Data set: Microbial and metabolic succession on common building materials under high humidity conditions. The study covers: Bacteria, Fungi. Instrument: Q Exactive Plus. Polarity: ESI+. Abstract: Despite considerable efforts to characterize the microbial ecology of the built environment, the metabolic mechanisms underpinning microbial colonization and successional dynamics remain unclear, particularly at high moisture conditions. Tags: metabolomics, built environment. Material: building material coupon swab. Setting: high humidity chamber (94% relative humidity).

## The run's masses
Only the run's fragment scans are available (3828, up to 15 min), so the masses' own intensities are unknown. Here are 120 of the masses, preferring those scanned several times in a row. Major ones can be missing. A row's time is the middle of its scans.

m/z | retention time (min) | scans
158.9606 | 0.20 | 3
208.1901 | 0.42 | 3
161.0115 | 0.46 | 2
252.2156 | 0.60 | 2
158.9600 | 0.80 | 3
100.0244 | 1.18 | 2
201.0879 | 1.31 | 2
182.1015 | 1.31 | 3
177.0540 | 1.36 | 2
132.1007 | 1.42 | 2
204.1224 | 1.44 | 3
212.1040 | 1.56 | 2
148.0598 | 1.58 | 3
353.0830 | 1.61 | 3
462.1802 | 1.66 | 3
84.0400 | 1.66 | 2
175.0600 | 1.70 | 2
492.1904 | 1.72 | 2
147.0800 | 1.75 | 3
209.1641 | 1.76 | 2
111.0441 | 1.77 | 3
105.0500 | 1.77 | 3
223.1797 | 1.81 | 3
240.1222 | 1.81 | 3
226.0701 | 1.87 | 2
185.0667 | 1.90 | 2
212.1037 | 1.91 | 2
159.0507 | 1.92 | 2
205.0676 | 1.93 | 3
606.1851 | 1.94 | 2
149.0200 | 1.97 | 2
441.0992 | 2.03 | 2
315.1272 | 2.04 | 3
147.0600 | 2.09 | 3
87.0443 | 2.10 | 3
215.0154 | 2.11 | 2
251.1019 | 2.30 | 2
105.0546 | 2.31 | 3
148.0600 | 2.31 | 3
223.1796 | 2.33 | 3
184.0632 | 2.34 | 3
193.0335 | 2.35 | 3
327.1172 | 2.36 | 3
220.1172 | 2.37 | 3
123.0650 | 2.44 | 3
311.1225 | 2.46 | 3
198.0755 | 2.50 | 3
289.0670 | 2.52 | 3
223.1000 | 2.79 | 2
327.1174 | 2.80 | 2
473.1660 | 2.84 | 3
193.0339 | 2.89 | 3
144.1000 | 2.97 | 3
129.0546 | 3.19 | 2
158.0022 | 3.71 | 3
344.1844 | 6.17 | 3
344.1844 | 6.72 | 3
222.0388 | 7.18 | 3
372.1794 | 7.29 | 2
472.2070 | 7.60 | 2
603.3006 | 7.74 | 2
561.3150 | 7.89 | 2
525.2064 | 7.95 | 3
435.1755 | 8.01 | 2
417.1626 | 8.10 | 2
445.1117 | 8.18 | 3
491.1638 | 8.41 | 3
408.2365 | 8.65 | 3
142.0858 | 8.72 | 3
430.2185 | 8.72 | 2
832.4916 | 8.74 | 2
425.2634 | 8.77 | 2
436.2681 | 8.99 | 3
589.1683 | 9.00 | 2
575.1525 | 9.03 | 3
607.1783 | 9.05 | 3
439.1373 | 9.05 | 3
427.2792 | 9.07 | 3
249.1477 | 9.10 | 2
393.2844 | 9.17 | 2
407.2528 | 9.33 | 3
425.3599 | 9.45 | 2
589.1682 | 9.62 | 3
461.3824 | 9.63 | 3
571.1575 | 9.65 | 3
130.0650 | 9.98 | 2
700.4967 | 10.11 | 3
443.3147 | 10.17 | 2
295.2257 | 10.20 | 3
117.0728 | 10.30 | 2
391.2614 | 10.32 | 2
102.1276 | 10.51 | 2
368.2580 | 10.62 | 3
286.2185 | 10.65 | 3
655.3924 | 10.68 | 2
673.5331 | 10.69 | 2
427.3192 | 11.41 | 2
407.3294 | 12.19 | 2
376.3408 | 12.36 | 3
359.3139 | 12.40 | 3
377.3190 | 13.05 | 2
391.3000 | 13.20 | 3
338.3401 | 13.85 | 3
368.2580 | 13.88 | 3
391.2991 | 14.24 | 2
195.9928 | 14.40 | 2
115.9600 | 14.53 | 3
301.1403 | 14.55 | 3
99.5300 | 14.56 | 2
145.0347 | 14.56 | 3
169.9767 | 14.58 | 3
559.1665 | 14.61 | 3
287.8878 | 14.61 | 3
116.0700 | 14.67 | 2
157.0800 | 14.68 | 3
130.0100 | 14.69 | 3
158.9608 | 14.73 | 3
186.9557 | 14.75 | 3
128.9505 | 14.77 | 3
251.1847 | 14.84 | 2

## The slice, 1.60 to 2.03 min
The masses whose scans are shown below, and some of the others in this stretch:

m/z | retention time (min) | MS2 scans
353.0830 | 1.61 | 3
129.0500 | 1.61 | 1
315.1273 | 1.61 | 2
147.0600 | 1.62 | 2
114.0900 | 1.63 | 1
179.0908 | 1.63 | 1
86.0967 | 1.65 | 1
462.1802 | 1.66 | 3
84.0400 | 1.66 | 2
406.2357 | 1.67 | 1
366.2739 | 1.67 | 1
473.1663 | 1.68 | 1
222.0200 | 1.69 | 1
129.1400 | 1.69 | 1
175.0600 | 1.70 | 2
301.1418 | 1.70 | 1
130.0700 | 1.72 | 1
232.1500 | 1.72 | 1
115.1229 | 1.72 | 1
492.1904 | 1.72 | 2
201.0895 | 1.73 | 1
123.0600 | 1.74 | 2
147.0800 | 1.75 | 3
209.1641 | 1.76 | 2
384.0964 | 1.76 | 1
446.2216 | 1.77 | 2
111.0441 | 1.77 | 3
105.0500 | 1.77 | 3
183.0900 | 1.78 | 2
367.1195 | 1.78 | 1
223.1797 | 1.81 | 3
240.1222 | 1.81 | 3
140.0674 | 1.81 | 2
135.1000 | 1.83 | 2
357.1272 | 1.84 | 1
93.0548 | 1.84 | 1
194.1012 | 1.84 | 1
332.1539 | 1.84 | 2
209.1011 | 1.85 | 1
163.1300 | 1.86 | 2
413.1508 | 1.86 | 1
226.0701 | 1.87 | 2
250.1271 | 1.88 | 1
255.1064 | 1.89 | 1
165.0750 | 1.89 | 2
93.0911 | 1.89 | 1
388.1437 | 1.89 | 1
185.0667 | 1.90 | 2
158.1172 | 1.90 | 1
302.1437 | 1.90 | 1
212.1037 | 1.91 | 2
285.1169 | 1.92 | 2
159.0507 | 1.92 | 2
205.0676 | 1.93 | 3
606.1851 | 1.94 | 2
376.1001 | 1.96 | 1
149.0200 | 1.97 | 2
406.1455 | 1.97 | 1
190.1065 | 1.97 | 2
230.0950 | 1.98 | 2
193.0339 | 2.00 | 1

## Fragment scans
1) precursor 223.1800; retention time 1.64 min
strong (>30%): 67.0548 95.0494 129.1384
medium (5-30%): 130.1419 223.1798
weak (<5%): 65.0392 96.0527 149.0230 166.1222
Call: Composition C13H23N2O+; not identified further.
Assigned peaks: m/z 67.0548 C5H7+ | m/z 95.0494 C6H7O+ | m/z 129.1384 C7H17N2+ loss of C6H6O | m/z 166.1222 C10H16NO+ loss of C3H7N | m/z 223.1798 C13H23N2O+ (precursor)

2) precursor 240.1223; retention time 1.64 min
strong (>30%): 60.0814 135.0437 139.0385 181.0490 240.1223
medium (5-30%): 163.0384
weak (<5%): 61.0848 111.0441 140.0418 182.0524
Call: Composition C12H18NO4+; not identified further.
Assigned peaks: m/z 60.0814 C3H10N+ | m/z 111.0441 C6H7O2+ | m/z 135.0437 C8H7O2+ | m/z 139.0385 C7H7O3+ | m/z 163.0384 C9H7O3+ | m/z 181.0490 C9H9O4+ loss of C3H9N | m/z 240.1223 C12H18NO4+ (precursor)

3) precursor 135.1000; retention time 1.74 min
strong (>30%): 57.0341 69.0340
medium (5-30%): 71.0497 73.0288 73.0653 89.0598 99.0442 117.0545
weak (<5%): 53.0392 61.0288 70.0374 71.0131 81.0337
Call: Small ions: 89.0598 C4H9O2+.

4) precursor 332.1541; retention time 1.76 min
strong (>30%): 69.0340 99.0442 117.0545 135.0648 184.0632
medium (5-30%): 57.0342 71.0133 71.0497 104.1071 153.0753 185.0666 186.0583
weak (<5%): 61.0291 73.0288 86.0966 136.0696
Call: Ion formula probably C11H26NO10+. Another ion of the same compound would help confirm this.
Assigned peaks: m/z 57.0342 C3H5O+ | m/z 69.0340 C4H5O+ | m/z 71.0133 C3H3O2+ | m/z 71.0497 C4H7O+ | m/z 99.0442 C5H7O2+ | m/z 117.0545 C5H9O3+ | m/z 135.0648 C5H11O4+ | m/z 153.0753 C5H13O5+

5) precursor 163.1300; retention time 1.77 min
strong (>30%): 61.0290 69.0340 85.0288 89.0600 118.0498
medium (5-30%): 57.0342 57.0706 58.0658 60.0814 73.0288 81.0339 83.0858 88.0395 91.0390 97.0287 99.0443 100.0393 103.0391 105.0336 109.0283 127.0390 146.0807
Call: Small ions: 89.0600 C4H9O2+.

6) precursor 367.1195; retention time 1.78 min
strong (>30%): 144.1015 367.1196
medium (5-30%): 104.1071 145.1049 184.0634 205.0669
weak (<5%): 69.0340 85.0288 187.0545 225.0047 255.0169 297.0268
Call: Tentatively choline sulfate, C[N+](C)(C)CCOS(=O)(=O)[O-] (C5H13NO4S, [2M+H]+). Another ion of the same compound would help confirm this.
Assigned peaks: m/z 104.1071 C5H14NO+ | m/z 144.1015 C7H14NO2+ | m/z 184.0634 C5H14NO4S+ | m/z 367.1196 C10H27N2O8S2+ (precursor)

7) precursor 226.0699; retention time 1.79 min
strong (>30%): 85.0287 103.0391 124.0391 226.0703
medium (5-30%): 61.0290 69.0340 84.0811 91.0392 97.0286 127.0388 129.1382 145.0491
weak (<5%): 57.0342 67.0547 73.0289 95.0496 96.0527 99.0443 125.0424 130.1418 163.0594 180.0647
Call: Composition C10H12NO5+; not identified further.
Assigned peaks: m/z 57.0342 C3H5O+ | m/z 61.0290 C2H5O2+ | m/z 69.0340 C4H5O+ | m/z 73.0289 C3H5O2+ | m/z 85.0287 C4H5O2+ | m/z 91.0392 C3H7O3+ | m/z 97.0286 C5H5O2+ | m/z 103.0391 C4H7O3+ | m/z 124.0391 C6H6NO2+ | m/z 127.0388 C6H7O3+ loss of C4H5NO2 | m/z 145.0491 C6H9O4+ loss of C4H3NO | m/z 226.0703 C10H12NO5+ (precursor)

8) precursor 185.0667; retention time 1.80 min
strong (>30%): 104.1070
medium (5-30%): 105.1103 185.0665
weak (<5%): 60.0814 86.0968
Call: Likely choline sulfate, C[N+](C)(C)CCOS(=O)(=O)[O-] (C5H13NO4S, [M+H]+). The selected precursor is its M+1 isotope peak.

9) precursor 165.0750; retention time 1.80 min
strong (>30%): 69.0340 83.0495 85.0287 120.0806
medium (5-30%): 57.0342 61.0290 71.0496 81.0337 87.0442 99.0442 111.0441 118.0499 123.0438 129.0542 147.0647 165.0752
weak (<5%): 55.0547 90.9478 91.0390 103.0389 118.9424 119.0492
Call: Precursor loses H2O to 147.0647, 2 H2O to 129.0542, 3 H2O to 111.0441. Small ions: 118.0499 C4H8NO3+, 99.0442 C5H7O2+, 87.0442 C4H7O2+, 71.0496 C4H7O+, 61.0290 C2H5O2+, 57.0342 C3H5O+.

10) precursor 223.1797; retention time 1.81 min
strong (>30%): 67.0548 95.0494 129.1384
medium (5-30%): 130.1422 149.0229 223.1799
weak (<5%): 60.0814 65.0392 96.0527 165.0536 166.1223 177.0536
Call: C13H23N2O+; most likely C13H22N2O as [M+H]+. No structure assigned.
Assigned peaks: m/z 67.0548 C5H7+ | m/z 95.0494 C6H7O+ | m/z 129.1384 C7H17N2+ loss of C6H6O | m/z 223.1799 C13H23N2O+ (precursor)
Candidates for C13H22N2O [M+H]+, with the chance of each: Nigragillin, CC=CC=CC(=O)N1CC(C)N(C)CC1C 0.28 | 1-(2,4,6-trimethylpiperazin-1-yl)hexa-2,4-dien-1-one, CC=CC=CC(=O)N1C(C)CN(C)CC1C 0.10 | none of these 0.62

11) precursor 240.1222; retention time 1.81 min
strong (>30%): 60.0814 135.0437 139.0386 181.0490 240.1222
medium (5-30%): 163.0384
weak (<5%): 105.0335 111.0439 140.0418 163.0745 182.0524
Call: Composition C12H18NO4+; not identified further.
Assigned peaks: m/z 60.0814 C3H10N+ | m/z 111.0439 C6H7O2+ | m/z 135.0437 C8H7O2+ | m/z 139.0386 C7H7O3+ | m/z 163.0384 C9H7O3+ | m/z 181.0490 C9H9O4+ loss of C3H9N | m/z 240.1222 C12H18NO4+ (precursor)

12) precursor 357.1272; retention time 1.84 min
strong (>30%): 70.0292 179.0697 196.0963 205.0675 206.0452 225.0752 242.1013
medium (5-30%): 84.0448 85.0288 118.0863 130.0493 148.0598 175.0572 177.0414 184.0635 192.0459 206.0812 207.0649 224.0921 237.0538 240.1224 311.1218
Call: Ion formula probably C15H21N2O8+.
Assigned peaks: m/z 70.0292 C3H4NO+ | m/z 84.0448 C4H6NO+ | m/z 85.0288 C4H5O2+ | m/z 118.0863 C5H12NO2+ | m/z 130.0493 C5H8NO3+ | m/z 148.0598 C5H10NO4+ | m/z 177.0414 C9H7NO3+• | m/z 179.0697 C10H11O3+ | m/z 184.0635 C11H8N2O+• | m/z 196.0963 C10H14NO3+ | m/z 206.0452 C10H8NO4+ | m/z 206.0812 C11H12NO3+ | m/z 207.0649 C11H11O4+ | m/z 224.0921 C11H14NO4+ | m/z 225.0752 C11H13O5+ | m/z 240.1224 C12H18NO4+ | m/z 242.1013 C11H16NO5+

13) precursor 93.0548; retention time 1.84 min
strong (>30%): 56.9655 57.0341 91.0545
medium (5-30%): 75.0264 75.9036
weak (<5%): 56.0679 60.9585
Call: Tentatively Glycerol, OCC(O)CO (C3H8O3, [M+H]+). Likely class: Organooxygen compounds. This scan alone may not settle the call.
Assigned peaks: m/z 57.0341 C3H5O+ loss of 2 H2O
Candidates for C3H8O3 [M+H]+, with the chance of each: Glycerol, OCC(O)CO 0.61 | propane-1,1,2-triol, CC(O)C(O)O 0.07 | propane-1,2,2-triol, CC(O)(O)CO 0.03 | none of these 0.29

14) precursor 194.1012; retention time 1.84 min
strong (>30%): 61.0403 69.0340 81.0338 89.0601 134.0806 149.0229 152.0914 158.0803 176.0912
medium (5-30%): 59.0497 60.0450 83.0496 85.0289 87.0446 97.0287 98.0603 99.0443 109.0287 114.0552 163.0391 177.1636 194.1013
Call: Ion formula probably C7H16NO5+.
Assigned peaks: m/z 59.0497 C3H7O+ | m/z 60.0450 C2H6NO+ | m/z 69.0340 C4H5O+ | m/z 81.0338 C5H5O+ | m/z 83.0496 C5H7O+ | m/z 85.0289 C4H5O2+ | m/z 87.0446 C4H7O2+ | m/z 89.0601 C4H9O2+ | m/z 97.0287 C5H5O2+ | m/z 98.0603 C5H8NO+ | m/z 99.0443 C5H7O2+ | m/z 109.0287 C6H5O2+ | m/z 114.0552 C5H8NO2+ | m/z 134.0806 C5H12NO3+ loss of C2H4O2 | m/z 152.0914 C5H14NO4+ loss of C2H2O | m/z 158.0803 C7H12NO3+ loss of 2 H2O | m/z 176.0912 C7H14NO4+ loss of H2O | m/z 194.1013 C7H16NO5+ (precursor)
Candidates for C7H15NO5 [M+H]+, with the chance of each: beta-Homomannojirimycin, OCC1NC(CO)C(O)C(O)C1O 0.14 | 2-(aminomethyl)-6-(hydroxymethyl)oxane-3,4,5-triol, NCC1OC(CO)C(O)C(O)C1O 0.10 | none of these 0.76

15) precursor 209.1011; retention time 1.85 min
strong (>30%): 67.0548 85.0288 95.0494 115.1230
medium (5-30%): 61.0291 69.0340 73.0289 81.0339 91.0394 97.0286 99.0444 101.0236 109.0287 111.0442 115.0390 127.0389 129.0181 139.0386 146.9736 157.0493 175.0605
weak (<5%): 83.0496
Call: C8H17O6+; most likely C8H16O6 as [M+H]+. No structure assigned.
Assigned peaks: m/z 61.0291 C2H5O2+ | m/z 67.0548 C5H7+ | m/z 69.0340 C4H5O+ | m/z 73.0289 C3H5O2+ | m/z 81.0339 C5H5O+ | m/z 85.0288 C4H5O2+ | m/z 91.0394 C3H7O3+ | m/z 95.0494 C6H7O+ | m/z 97.0286 C5H5O2+ | m/z 99.0444 C5H7O2+ | m/z 101.0236 C4H5O3+ | m/z 109.0287 C6H5O2+ | m/z 111.0442 C6H7O2+ | m/z 115.0390 C5H7O3+ | m/z 127.0389 C6H7O3+ | m/z 129.0181 C5H5O4+ | m/z 139.0386 C7H7O3+ | m/z 157.0493 C7H9O4+ | m/z 175.0605 C7H11O5+

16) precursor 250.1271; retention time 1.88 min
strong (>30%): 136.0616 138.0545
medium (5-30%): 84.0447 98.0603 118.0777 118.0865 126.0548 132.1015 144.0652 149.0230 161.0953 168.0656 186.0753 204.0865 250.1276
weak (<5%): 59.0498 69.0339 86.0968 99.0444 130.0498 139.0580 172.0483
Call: Tentatively CCOC1OC(CO)C(O)C(O)C1NC(C)=O (C10H19NO6, [M+H]+).
Assigned peaks: m/z 84.0447 C4H6NO+ | m/z 98.0603 C5H8NO+ | m/z 118.0865 C5H12NO2+ | m/z 126.0548 C6H8NO2+ | m/z 132.1015 C6H14NO2+ | m/z 138.0545 C7H8NO2+ | m/z 144.0652 C6H10NO3+ | m/z 168.0656 C8H10NO3+ | m/z 186.0753 C8H12NO4+ | m/z 204.0865 C8H14NO5+ loss of C2H6O | m/z 250.1276 C10H20NO6+ (precursor)
Candidates for C10H19NO6 [M+H]+, with the chance of each: CCOC1OC(CO)C(O)C(O)C1NC(C)=O 0.63 | none of these 0.37

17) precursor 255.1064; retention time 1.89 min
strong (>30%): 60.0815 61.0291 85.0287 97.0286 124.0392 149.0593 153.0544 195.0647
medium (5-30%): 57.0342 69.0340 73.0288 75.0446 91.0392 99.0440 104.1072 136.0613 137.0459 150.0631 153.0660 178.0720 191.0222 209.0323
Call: Ion formula probably C9H19O8+.

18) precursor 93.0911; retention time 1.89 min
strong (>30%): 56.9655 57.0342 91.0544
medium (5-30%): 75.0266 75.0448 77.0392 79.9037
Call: No annotation.

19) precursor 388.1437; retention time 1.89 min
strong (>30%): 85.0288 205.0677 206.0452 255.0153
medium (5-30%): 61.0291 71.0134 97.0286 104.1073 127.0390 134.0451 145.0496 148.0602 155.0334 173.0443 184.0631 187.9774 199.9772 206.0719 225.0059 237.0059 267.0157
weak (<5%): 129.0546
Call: Ion formula probably C13H26NO12+.
Assigned peaks: m/z 61.0291 C2H5O2+ | m/z 71.0134 C3H3O2+ | m/z 85.0288 C4H5O2+ | m/z 97.0286 C5H5O2+ | m/z 127.0390 C6H7O3+ | m/z 129.0546 C6H9O3+ | m/z 145.0496 C6H9O4+ | m/z 155.0334 C7H7O4+ | m/z 173.0443 C7H9O5+ | m/z 206.0452 C10H8NO4+

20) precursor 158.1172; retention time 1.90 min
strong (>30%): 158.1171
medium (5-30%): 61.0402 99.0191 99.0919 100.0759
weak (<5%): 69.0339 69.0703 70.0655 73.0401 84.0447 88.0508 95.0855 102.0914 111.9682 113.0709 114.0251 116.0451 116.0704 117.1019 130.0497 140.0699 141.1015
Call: Ion formula probably C8H16NO2+.

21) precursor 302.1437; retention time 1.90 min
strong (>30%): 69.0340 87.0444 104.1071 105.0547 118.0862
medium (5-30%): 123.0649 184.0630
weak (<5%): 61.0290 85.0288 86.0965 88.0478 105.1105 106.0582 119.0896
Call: Composition C10H24NO9+; not identified further.
Assigned peaks: m/z 61.0290 C2H5O2+ | m/z 69.0340 C4H5O+ | m/z 87.0444 C4H7O2+ | m/z 105.0547 C4H9O3+ | m/z 123.0649 C4H11O4+

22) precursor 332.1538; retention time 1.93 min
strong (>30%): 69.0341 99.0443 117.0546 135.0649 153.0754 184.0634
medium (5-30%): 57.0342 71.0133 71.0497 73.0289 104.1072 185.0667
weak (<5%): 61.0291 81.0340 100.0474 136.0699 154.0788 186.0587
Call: Composition C11H26NO10+; not identified further.
Assigned peaks: m/z 57.0342 C3H5O+ | m/z 69.0341 C4H5O+ | m/z 71.0133 C3H3O2+ | m/z 71.0497 C4H7O+ | m/z 73.0289 C3H5O2+ | m/z 99.0443 C5H7O2+ | m/z 117.0546 C5H9O3+ | m/z 135.0649 C5H11O4+ | m/z 153.0754 C5H13O5+

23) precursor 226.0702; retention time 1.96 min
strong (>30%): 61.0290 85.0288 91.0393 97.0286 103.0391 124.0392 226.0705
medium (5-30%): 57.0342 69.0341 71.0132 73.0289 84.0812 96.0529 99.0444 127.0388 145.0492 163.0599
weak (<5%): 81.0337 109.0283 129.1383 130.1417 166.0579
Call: Composition C10H12NO5+; not identified further.
Assigned peaks: m/z 57.0342 C3H5O+ | m/z 61.0290 C2H5O2+ | m/z 69.0341 C4H5O+ | m/z 71.0132 C3H3O2+ | m/z 73.0289 C3H5O2+ | m/z 81.0337 C5H5O+ | m/z 85.0288 C4H5O2+ | m/z 91.0393 C3H7O3+ | m/z 97.0286 C5H5O2+ | m/z 99.0444 C5H7O2+ | m/z 103.0391 C4H7O3+ | m/z 109.0283 C6H5O2+ | m/z 124.0392 C6H6NO2+ | m/z 127.0388 C6H7O3+ loss of C4H5NO2 | m/z 145.0492 C6H9O4+ loss of C4H3NO | m/z 226.0705 C10H12NO5+ (precursor)

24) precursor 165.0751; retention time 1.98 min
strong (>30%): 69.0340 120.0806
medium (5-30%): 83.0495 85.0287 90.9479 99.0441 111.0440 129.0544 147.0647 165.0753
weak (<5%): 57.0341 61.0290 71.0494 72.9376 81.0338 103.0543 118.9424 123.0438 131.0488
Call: Small ions: 99.0441 C5H7O2+.

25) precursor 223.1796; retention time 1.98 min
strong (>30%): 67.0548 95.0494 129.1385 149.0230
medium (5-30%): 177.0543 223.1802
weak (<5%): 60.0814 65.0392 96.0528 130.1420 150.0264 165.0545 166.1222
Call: C13H23N2O+; most likely C13H22N2O as [M+H]+. No structure assigned.
Assigned peaks: m/z 67.0548 C5H7+ | m/z 95.0494 C6H7O+ | m/z 129.1385 C7H17N2+ loss of C6H6O | m/z 166.1222 C10H16NO+ loss of C3H7N | m/z 223.1802 C13H23N2O+ (precursor)
Candidates for C13H22N2O [M+H]+, with the chance of each: Nigragillin, CC=CC=CC(=O)N1CC(C)N(C)CC1C 0.28 | 1-(2,4,6-trimethylpiperazin-1-yl)hexa-2,4-dien-1-one, CC=CC=CC(=O)N1C(C)CN(C)CC1C 0.10 | none of these 0.62

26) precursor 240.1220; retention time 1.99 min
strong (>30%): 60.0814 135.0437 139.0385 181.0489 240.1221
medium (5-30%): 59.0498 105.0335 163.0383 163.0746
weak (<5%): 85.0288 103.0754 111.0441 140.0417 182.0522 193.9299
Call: Composition C12H18NO4+; not identified further.
Assigned peaks: m/z 59.0498 C3H7O+ | m/z 60.0814 C3H10N+ | m/z 85.0288 C4H5O2+ | m/z 105.0335 C7H5O+ | m/z 111.0441 C6H7O2+ | m/z 135.0437 C8H7O2+ | m/z 139.0385 C7H7O3+ | m/z 163.0383 C9H7O3+ | m/z 163.0746 C10H11O2+ loss of C2H7NO2 | m/z 181.0489 C9H9O4+ loss of C3H9N | m/z 240.1221 C12H18NO4+ (precursor)
Candidates for C12H17NO4 [M]+, with the chance of each: 3-(3,4-dihydroxyphenyl)-2-(trimethylazaniumyl)propanoate, C[N+](C)(C)C(Cc1ccc(O)c(O)c1)C(=O)[O-] 0.40 | none of these 0.60

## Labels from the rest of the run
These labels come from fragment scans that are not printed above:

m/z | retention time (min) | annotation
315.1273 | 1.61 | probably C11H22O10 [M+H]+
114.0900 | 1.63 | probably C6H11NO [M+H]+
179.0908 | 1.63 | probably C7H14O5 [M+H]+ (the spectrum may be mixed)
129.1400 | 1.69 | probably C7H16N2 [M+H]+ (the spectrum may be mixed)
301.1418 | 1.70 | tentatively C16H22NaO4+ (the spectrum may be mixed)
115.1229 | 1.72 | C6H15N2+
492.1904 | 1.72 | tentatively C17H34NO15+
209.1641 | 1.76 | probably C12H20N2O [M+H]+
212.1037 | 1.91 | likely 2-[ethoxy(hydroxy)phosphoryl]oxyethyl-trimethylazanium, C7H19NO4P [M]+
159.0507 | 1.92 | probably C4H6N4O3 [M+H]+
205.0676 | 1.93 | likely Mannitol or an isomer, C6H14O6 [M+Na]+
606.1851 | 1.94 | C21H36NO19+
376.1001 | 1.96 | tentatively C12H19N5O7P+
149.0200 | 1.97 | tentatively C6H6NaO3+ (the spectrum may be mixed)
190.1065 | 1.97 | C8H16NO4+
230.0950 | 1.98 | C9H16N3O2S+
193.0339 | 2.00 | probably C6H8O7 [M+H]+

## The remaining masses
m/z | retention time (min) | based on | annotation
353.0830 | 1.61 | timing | probably [M+K]+ of the molecule that gives 315.1273 (C11H22O10)
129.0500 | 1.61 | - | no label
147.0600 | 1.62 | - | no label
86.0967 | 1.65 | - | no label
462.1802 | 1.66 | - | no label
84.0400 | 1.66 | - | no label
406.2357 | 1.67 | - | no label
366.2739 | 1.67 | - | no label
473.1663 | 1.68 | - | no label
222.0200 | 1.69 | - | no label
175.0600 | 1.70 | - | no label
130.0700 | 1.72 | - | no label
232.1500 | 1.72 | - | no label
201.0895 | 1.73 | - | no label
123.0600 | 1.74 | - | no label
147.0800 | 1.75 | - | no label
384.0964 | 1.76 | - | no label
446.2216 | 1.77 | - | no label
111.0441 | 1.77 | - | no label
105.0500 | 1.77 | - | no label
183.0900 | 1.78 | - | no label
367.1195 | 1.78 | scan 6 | tentatively choline sulfate, C5H13NO4S [2M+H]+
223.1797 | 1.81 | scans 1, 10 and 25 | probably C13H22N2O [M+H]+
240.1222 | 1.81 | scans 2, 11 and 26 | C12H18NO4+
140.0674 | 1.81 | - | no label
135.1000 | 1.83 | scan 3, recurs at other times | no label (perhaps background, or a peak's tail)
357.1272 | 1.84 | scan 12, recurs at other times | tentatively C15H21N2O8+ (perhaps background, or a peak's tail)
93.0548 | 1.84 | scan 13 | tentatively Glycerol, C3H8O3 [M+H]+
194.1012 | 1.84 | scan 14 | tentatively C7H16NO5+
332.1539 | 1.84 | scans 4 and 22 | tentatively C11H26NO10+
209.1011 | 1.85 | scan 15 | probably C8H16O6 [M+H]+
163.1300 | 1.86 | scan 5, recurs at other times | no label (perhaps background, or a peak's tail)
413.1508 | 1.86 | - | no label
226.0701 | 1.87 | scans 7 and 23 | C10H12NO5+
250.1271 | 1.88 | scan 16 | tentatively CCOC1OC(CO)C(O)C(O)C1NC(C)=O, C10H19NO6 [M+H]+
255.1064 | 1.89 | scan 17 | tentatively C9H19O8+
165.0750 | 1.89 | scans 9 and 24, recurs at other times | no label (perhaps background, or a peak's tail)
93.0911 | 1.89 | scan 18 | no label
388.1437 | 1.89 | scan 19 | tentatively C13H26NO12+
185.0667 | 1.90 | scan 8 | perhaps an isotope peak of C5H14NO4S+
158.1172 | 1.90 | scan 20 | tentatively C8H16NO2+
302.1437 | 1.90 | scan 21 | C10H24NO9+
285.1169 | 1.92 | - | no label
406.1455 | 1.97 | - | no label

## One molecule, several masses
- At 1.61 min, 2 masses probably come from one molecule, C11H22O10: 315.1273 [M+H]+ and 353.0830 [M+K]+.